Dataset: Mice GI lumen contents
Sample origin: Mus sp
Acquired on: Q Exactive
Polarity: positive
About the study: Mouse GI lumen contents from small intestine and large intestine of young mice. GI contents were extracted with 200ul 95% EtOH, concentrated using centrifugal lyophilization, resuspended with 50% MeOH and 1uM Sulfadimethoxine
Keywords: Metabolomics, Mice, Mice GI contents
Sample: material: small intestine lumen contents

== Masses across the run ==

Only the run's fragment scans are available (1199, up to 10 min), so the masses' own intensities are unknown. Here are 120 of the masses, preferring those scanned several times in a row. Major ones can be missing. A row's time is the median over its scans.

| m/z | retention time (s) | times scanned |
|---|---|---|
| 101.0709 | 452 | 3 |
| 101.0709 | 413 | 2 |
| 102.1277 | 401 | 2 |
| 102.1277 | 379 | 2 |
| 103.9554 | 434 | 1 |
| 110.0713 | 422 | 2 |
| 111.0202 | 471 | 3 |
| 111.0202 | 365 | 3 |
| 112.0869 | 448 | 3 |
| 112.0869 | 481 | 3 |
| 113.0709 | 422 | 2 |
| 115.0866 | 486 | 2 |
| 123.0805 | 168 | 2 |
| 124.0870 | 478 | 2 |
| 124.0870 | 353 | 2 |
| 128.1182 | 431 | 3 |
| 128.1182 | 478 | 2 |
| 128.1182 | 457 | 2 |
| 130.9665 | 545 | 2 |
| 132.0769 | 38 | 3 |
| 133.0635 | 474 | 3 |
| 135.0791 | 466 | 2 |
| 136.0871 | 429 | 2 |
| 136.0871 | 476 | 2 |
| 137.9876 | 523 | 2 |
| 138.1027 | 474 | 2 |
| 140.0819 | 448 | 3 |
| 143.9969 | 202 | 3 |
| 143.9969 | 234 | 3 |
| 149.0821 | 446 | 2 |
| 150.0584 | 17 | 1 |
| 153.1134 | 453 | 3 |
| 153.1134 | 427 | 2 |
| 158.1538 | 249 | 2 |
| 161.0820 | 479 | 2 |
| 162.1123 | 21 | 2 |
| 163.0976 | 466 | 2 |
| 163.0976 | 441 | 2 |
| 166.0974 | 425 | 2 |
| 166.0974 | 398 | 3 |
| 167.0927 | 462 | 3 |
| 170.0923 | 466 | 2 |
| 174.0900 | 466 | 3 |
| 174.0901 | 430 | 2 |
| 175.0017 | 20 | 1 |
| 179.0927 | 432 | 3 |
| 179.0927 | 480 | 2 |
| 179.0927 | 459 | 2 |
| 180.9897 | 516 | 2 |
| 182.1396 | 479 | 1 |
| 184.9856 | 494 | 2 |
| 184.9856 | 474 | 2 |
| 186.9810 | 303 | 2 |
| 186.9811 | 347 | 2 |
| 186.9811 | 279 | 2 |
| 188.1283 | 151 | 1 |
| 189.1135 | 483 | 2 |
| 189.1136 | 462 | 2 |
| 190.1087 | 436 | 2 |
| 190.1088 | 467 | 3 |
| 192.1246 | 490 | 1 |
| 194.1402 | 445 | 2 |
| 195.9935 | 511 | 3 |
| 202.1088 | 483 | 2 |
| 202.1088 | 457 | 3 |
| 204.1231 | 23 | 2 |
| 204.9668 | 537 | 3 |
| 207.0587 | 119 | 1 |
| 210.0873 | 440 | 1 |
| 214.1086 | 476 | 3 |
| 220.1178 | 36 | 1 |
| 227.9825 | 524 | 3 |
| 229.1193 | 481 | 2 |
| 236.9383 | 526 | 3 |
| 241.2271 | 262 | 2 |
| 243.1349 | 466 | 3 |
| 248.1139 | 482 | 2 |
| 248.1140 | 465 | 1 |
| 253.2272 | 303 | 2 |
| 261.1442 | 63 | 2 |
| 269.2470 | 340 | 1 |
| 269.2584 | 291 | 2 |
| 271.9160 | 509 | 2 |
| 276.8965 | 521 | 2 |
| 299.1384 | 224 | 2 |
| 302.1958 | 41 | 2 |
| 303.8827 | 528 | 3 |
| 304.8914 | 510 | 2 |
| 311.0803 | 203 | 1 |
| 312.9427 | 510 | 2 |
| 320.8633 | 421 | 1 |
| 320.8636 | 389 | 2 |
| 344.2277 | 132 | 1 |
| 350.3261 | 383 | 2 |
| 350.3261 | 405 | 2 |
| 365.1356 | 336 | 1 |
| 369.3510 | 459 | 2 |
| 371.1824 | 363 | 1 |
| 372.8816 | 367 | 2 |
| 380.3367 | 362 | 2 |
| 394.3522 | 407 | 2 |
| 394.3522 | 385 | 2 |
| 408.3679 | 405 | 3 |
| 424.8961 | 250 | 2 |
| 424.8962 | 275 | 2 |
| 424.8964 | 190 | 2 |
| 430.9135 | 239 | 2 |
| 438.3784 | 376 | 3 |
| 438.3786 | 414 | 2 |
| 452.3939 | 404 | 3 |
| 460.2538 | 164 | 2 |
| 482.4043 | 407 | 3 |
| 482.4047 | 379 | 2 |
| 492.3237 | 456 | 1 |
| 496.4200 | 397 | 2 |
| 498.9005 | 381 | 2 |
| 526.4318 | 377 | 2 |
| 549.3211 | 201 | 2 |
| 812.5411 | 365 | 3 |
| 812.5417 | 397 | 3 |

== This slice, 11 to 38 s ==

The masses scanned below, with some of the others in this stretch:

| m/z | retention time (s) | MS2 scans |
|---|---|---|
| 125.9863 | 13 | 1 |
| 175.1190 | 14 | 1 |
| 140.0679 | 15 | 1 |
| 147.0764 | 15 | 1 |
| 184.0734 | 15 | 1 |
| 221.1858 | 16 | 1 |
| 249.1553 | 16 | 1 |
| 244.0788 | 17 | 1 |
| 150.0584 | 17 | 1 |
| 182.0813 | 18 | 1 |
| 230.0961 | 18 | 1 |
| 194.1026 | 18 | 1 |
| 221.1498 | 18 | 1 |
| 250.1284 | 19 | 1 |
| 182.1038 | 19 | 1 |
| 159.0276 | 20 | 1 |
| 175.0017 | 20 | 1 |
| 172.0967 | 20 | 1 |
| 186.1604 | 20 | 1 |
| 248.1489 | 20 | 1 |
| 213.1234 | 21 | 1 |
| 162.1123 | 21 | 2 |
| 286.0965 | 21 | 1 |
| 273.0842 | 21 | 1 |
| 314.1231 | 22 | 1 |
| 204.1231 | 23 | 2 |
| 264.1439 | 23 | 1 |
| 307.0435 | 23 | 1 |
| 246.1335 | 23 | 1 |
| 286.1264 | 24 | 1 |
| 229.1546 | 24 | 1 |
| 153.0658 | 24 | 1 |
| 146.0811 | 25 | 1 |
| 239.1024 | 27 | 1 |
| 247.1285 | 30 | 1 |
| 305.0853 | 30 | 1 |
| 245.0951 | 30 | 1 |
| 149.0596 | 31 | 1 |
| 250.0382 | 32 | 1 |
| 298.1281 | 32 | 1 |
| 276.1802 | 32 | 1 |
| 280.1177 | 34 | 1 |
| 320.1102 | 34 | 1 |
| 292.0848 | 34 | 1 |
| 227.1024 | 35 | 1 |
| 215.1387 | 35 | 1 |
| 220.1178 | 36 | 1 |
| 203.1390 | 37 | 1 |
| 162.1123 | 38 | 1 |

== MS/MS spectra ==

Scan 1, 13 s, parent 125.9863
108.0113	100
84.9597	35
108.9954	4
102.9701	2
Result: Likely inorganic or metal-containing ion. A better scan would help confirm this. (p = 0.78)

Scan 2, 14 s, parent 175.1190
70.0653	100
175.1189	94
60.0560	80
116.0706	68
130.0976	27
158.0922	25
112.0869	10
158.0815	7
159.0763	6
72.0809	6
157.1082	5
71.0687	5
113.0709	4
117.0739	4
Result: Losses: H3N (ammonia) to 158.0922. [M+H]+, C6H14N4O2, N=C(N)NCCCC(N)C(=O)O, Arginine [level 2]. Compound class: Organic acids and derivatives / Carboxylic acids and derivatives.

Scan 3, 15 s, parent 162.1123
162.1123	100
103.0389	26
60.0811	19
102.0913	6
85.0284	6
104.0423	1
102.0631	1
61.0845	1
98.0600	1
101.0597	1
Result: Assigned ions: 103.0389 C4H7O3+, 102.0913 C5H12NO+, 60.0811 C3H10N+. Composition C7H16NO3+; not identified further. (p = 1.00)

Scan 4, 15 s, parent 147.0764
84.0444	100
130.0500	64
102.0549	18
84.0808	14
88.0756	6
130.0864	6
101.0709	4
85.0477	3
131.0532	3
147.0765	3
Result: Assigned product ions: 130.0500 C5H8NO3+, 102.0549 C4H8NO2+, 101.0709 C4H9N2O+, 84.0444 C4H6NO+. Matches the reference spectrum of Glutamine. Formula C5H10N2O3, ion [M+H]+, structure C(=O)(O)C(N)CCC(=N)O. Compound class: Carboxylic acids and derivatives.

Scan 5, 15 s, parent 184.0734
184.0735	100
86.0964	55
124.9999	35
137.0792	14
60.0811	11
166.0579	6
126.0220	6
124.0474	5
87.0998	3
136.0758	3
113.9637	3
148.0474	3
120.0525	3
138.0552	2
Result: Composition C5H15NO4P+; not identified further. (p = 1.00) Class: Organonitrogen compounds.

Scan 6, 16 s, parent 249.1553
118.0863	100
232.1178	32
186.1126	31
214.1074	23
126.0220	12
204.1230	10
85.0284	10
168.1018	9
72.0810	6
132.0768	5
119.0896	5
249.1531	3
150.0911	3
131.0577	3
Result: Fragments with one fitting formula: 118.0863 C5H12NO2+, 72.0810 C4H10N+.

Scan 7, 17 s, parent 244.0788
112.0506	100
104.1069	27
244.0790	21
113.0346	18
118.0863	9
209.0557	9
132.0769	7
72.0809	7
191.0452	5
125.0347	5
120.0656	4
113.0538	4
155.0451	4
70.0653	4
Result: Ion formula probably C8H15NNaO6+. A better scan would help confirm this.

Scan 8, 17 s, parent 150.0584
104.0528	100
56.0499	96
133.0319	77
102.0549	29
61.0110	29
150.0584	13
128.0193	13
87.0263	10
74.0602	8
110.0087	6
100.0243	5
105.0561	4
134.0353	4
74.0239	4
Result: Losses: H3N (ammonia) to 133.0319, CH2O2 (formic acid (or H2O + CO)) to 104.0528, CH4S (methanethiol) to 102.0549. C5H11NO2S, seen as [M+H]+. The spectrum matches Methionine, CSCCC(N)C(=O)O (MSI level 2). (Carboxylic acids and derivatives)

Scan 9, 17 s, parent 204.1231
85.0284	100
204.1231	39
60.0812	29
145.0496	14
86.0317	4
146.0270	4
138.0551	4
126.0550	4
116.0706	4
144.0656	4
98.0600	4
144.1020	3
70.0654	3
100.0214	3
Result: Assigned ions: 145.0496 C6H9O4+, 85.0284 C4H5O2+, 60.0812 C3H10N+. Composition C9H18NO4+; not identified further. (p = 1.00) Class: Carboxylic acids and derivatives.

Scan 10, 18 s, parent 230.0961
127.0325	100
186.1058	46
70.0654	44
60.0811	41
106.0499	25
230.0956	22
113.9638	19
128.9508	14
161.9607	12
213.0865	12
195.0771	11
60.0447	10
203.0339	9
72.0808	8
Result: Composition C9H16N3O2S+; not identified further. (p = 0.98) Class: Carboxylic acids and derivatives.

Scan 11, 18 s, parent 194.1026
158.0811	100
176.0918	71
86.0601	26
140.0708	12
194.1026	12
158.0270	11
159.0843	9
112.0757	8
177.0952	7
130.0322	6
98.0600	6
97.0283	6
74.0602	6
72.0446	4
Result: Peaks explained: 176.0918 C7H14NO4+, 158.0811 C7H12NO3+. Ion C7H16NO5+, likely [M+H]+ of C7H15NO5; structure open. (p = 0.99). Class: Organooxygen compounds.
Candidates for C7H15NO5 [M+H]+, with the chance of each: 5-(ethylamino)oxane-2,3,4,6-tetrol, CCNC1C(O)OC(O)C(O)C1O, p=5% | 2-(ethylaminooxy)-3,4,5-trihydroxypentanal, CCNOC(C=O)C(O)C(O)CO, p=4% | N-Methylglucosamine, CNC(C=O)C(O)C(O)C(O)CO, p=3% | something else, p=88%

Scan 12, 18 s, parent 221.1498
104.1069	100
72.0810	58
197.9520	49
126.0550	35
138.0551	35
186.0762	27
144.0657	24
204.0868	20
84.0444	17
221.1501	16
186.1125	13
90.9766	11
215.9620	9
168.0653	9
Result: Ion formula probably C9H21N2O4+. This ion alone may not settle the call. (p = 0.81)

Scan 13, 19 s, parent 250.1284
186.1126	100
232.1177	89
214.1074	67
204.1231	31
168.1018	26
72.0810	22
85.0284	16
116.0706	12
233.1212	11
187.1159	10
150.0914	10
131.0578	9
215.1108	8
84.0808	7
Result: Assigned ions: 232.1177 C10H18NO5+, 214.1074 C10H16NO4+, 186.1126 C9H16NO3+. Ion C10H20NO6+, likely [M+H]+ of C10H19NO6; structure open. (p = 0.99). Class: Carboxylic acids and derivatives.
Candidates for C10H19NO6 [M+H]+, with the chance of each: CC(C)C(NCC1(O)OCC(O)C1O)C(=O)O (in silico), p=14% | CC(C)C(NCC(=O)C(O)C(O)CO)C(=O)O, p=13% | O=C(O)CCCCNCC1(O)OCC(O)C1O, p=4% | something else, p=69%

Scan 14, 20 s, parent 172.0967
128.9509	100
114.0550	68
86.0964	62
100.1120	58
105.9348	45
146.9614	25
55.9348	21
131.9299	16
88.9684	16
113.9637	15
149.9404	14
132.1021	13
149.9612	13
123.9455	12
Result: Assigned product ions: 114.0550 C5H8NO2+, 86.0964 C5H12N+. Ion C8H14NO3+, likely [M+H]+ of C8H13NO3; structure open. Some main peaks are unassigned, so the spectrum may be mixed.

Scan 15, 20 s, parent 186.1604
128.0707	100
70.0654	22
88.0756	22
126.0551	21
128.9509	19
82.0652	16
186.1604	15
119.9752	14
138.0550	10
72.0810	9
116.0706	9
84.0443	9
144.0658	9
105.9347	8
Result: Fragments with one fitting formula: 88.0756 C4H10NO+, 84.0443 C4H6NO+, 82.0652 C5H8N+, 72.0810 C4H10N+, 70.0654 C4H8N+.

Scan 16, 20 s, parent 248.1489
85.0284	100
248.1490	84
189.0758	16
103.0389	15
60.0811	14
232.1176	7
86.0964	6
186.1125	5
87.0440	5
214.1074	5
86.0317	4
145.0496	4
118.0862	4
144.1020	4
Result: Assigned product ions: 189.0758 C8H13O5+, 85.0284 C4H5O2+. CAR 4:0;O, C11H21NO5, [M+H]+ (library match). (acylcarnitine)

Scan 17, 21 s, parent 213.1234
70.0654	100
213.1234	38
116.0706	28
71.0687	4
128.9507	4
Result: Fragment formulas: 116.0706 C5H10NO2+, 70.0654 C4H8N+. Tentatively Pro-Pro, O=C(O)C1CCCN1C(=O)C1CCCN1 or a related isomer (C10H16N2O3, [M+H]+). (p = 0.61) Class: Carboxylic acids and derivatives.

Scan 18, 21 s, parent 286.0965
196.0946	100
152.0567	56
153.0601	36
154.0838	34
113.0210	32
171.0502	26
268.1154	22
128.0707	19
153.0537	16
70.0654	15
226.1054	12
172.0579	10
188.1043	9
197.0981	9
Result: Fragments with one fitting formula: 128.0707 C6H10NO2+, 70.0654 C4H8N+.

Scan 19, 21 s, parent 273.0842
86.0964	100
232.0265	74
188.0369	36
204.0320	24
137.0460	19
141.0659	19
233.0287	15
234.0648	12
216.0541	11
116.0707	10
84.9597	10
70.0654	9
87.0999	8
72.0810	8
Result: Ion formula probably C10H9N8O2+. This ion alone may not settle the call. Some main peaks are unassigned, so the spectrum may be mixed.

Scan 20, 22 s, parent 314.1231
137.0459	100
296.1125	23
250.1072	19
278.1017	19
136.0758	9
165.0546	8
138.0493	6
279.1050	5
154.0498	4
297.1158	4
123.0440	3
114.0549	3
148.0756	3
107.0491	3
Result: Fragment formulas: 296.1125 C14H18NO6+, 278.1017 C14H16NO5+, 250.1072 C13H16NO4+. Ion C14H20NO7+, likely [M+H]+ of C14H19NO7; structure open.

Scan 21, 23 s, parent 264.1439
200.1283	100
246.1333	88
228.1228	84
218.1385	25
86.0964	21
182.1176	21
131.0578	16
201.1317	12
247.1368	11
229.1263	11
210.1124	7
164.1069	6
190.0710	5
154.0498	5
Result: Fragment formulas: 246.1333 C11H20NO5+, 200.1283 C10H18NO3+. Level 3: related to the [M+H]+ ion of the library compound, CC(C)CC(NC(C=O)C(O)C(O)C(O)CO)C(=O)O, with -CH2O (-30.0106 Da). Formula C11H21NO6, [M+H]+. The scaffold is a hypothesis.

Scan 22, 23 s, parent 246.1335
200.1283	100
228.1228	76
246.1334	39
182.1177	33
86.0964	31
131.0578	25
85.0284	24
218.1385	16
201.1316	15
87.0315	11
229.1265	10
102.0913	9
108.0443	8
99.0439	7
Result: Appears at about the same time as scan 21, and together they fit one molecule, C11H21NO6, as [M+H]+ there and [M+H-H2O]+ here. So this ion is probably C11H20NO5+.

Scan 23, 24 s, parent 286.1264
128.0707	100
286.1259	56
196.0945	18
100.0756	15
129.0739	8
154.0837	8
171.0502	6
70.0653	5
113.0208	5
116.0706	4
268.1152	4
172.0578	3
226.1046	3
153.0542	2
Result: Comes out with scan 21, and together they fit one molecule, C11H21NO6, as [M+H]+ there and [M+Na]+ here. The ion is then C11H21NNaO6+.
Candidates for C11H21NO6 [M+Na]+, with the chance of each: CCC(C)C(NCC(=O)C(O)C(O)CO)C(=O)O, p=7% | CC(C)CC(NCC(=O)C(O)C(O)CO)C(=O)O, p=7% | something else, p=86%

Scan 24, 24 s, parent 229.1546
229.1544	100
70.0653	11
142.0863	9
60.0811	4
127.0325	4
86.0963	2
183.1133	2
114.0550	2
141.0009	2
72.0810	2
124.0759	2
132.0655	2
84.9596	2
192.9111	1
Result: Assigned ions: 142.0863 C7H12NO2+, 86.0963 C5H12N+, 70.0653 C4H8N+, 60.0811 C3H10N+. Composition C11H21N2O3+; not identified further. (p = 0.99)

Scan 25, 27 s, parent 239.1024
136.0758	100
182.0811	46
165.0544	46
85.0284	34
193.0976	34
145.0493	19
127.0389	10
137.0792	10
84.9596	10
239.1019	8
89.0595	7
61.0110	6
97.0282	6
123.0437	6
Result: Fragment formulas: 182.0811 C9H12NO3+, 165.0544 C9H9O3+, 136.0758 C8H10NO+, 85.0284 C4H5O2+. C11H15N2O4+ fits the precursor's mass; [M+H]+ of C11H14N2O4. Structure not assigned.

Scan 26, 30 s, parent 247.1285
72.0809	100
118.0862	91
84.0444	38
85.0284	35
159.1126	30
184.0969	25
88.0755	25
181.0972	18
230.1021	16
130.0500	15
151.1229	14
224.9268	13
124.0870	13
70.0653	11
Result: Ion C10H19N2O5+, likely [M+H]+ of C10H18N2O5; structure open. (p = 0.91). Class: Carboxylic acids and derivatives. A better scan would help confirm this.
Candidates for C10H18N2O5 [M+H]+, with the chance of each: gamma-glutamylvaline, CC(C)C(NC(=O)CCC(N)C(=O)O)C(=O)O, p=23% | 2-amino-5-[[(1S)-1-carboxybutyl]amino]-5-oxopentanoic acid, CCCC(NC(=O)CCC(N)C(=O)O)C(=O)O, p=10% | H-glu-val-oh, CC(C)C(NC(=O)C(N)CCC(=O)O)C(=O)O, p=3% | something else, p=64%

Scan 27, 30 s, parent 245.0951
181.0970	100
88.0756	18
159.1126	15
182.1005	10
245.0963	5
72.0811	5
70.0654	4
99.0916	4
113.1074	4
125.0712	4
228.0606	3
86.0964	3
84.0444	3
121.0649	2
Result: Peaks explained: 181.0970 C9H13N2O2+, 159.1126 C7H15N2O2+, 88.0756 C4H10NO+, 72.0811 C4H10N+. Ion C10H17N2O3S+, likely [M+H]+ of C10H16N2O3S; structure open. (p = 0.80)

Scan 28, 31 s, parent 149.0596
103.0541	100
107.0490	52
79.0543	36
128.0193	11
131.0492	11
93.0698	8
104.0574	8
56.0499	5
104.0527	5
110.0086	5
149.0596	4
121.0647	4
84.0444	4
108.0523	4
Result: Ion C9H9O2+, likely [M+H]+ of C9H8O2; structure open. (p = 0.98)

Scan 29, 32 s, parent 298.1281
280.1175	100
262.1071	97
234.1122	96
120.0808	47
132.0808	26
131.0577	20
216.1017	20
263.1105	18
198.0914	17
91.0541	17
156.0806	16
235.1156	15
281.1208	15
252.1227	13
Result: Fragments: 280.1175 C14H18NO5+, 262.1071 C14H16NO4+, 234.1122 C13H16NO3+, 120.0808 C8H10N+. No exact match. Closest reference: a known compound, O=CC(NC(Cc1ccccc1)C(=O)O)C(O)C(O)C(O)CO ([M+H]+ 328.1391), shifted by -30.0106 (-CH2O). Formula C14H19NO6, [M+H]+. Treat the relationship as a lead only.

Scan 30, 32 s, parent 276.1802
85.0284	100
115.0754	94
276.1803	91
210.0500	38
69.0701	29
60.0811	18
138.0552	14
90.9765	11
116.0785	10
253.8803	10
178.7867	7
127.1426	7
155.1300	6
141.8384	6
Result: Lipid: CAR 6:0;O (C13H25NO5, [M+H]+).

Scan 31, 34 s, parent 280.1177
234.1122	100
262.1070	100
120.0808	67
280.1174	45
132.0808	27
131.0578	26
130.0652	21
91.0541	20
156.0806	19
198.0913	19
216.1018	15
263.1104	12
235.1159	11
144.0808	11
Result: Comes out with scan 29, and together they fit one molecule, C14H19NO6, as [M+H]+ there and [M+H-H2O]+ here. That would make the ion C14H18NO5+.

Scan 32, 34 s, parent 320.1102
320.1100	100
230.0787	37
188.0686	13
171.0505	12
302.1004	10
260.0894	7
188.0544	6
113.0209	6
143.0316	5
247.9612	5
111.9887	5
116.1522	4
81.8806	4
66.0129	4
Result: Comes out with scan 29, and the two masses fit one molecule, C14H19NO6, as [M+H]+ there and [M+Na]+ here. That would make the ion C14H19NNaO6+.

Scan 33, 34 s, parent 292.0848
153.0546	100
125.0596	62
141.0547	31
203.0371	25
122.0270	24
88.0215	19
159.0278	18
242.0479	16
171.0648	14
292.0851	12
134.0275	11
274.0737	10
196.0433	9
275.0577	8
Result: Fragment formulas: 153.0546 C8H9O3+, 141.0547 C7H9O3+, 125.0596 C7H9O2+. Ion C11H18NO6S+, likely [M+H]+ of C11H17NO6S; structure open. (p = 0.97) Class: Carboxylic acids and derivatives.

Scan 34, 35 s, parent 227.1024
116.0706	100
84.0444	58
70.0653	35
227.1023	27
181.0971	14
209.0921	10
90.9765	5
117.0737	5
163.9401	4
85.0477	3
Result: Fragments: 181.0971 C9H13N2O2+, 116.0706 C5H10NO2+, 84.0444 C4H6NO+, 70.0653 C4H8N+. Level 2: PyroGlu-Pro | C10H14N2O4 | [M+H]+ | O=C1CCC(C(=O)N2CCCC2C(=O)O)N1. Belongs to Organic acids and derivatives / Carboxylic acids and derivatives.

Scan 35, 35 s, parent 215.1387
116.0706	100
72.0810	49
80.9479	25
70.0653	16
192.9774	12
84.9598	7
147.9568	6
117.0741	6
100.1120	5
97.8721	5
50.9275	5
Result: Peaks explained: 116.0706 C5H10NO2+, 72.0810 C4H10N+. [M+H]+ of C10H18N2O3; probably Valylproline, CC(C)C(N)C(=O)N1CCCC1C(=O)O or a near isomer. (p = 0.74) Class: Carboxylic acids and derivatives.

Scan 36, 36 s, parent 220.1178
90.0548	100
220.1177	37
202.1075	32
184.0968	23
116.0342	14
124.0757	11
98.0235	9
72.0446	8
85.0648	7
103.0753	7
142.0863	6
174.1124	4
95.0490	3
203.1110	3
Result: Fragment formulas: 202.1075 C9H16NO4+, 184.0968 C9H14NO3+, 116.0342 C4H6NO3+, 90.0548 C3H8NO2+. Neutral formula C9H17NO5 ([M+H]+); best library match pantothenic acid, SMILES N(CCC(=O)O)C(=O)C(O)C(C)(C)CO. Belongs to Organic oxygen compounds / Organooxygen compounds.

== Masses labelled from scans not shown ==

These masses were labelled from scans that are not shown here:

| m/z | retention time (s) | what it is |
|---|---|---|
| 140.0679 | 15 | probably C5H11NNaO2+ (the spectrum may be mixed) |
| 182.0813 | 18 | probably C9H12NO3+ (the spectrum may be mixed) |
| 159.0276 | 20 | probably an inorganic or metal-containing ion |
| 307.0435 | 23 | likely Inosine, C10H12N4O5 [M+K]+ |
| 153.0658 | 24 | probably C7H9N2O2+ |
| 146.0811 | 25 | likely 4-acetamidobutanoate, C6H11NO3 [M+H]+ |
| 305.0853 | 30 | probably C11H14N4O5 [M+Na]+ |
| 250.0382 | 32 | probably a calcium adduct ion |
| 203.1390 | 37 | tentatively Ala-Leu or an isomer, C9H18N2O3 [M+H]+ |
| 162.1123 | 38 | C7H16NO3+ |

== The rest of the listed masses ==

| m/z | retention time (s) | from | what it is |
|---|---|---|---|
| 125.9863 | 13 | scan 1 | probably an inorganic or metal-containing ion |
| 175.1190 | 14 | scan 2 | putatively Arginine, C6H14N4O2 [M+H]+ |
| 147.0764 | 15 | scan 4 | putatively Glutamine, C5H10N2O3 [M+H]+ |
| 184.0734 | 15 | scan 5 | C5H15NO4P+ |
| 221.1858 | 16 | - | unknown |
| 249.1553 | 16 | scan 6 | unknown |
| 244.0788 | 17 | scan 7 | tentatively C8H15NNaO6+ |
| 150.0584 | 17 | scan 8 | putatively Methionine, C5H11NO2S [M+H]+ |
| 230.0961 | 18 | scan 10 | C9H16N3O2S+ |
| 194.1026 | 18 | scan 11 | probably C7H15NO5 [M+H]+ |
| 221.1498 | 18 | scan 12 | tentatively C9H21N2O4+ |
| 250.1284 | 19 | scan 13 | probably C10H19NO6 [M+H]+ |
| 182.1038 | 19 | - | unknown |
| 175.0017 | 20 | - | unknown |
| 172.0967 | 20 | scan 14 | probably C8H13NO3 [M+H]+ (the spectrum may be mixed) |
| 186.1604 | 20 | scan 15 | unknown |
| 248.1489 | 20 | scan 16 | putatively CAR 4:0;O, C11H21NO5 [M+H]+ |
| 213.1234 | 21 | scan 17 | tentatively Pro-Pro or an isomer, C10H16N2O3 [M+H]+ |
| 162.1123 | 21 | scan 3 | C7H16NO3+ |
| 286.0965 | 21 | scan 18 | unknown |
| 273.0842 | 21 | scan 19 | tentatively C10H9N8O2+ (the spectrum may be mixed) |
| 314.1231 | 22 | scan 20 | probably C14H19NO7 [M+H]+ |
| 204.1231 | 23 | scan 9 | C9H18NO4+ |
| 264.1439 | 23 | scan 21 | probably C11H21NO6 [M+H]+ |
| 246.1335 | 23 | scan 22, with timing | probably [M+H-H2O]+ of the molecule that gives 264.1439 (C11H21NO6) |
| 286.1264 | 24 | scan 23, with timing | probably [M+Na]+ of the molecule that gives 264.1439 (C11H21NO6) |
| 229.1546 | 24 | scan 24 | C11H21N2O3+ |
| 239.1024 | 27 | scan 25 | probably C11H14N2O4 [M+H]+ |
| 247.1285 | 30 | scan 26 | probably C10H18N2O5 [M+H]+ |
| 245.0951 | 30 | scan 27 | probably C10H16N2O3S [M+H]+ |
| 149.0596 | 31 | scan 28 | probably C9H8O2 [M+H]+ |
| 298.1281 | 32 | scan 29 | probably C14H19NO6 [M+H]+ |
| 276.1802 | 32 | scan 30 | CAR 6:0;O, C13H25NO5 [M+H]+ |
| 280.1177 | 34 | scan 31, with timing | probably [M+H-H2O]+ of the molecule that gives 298.1281 (C14H19NO6) |
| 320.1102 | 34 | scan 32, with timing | probably [M+Na]+ of the molecule that gives 298.1281 (C14H19NO6) |
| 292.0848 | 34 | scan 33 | probably C11H17NO6S [M+H]+ |
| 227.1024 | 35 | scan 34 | putatively PyroGlu-Pro, C10H14N2O4 [M+H]+ |
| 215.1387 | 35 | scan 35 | likely Valylproline or an isomer, C10H18N2O3 [M+H]+ |
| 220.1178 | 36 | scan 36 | putatively pantothenic acid, C9H17NO5 [M+H]+ |

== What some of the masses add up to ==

- At 23 s, 3 masses probably come from one molecule, C11H21NO6: 264.1439 [M+H]+, 286.1264 [M+Na]+ and 246.1335 [M+H-H2O]+.
- At 32 s, 3 masses probably come from one molecule, C14H19NO6: 298.1281 [M+H]+, 320.1102 [M+Na]+ and 280.1177 [M+H-H2O]+.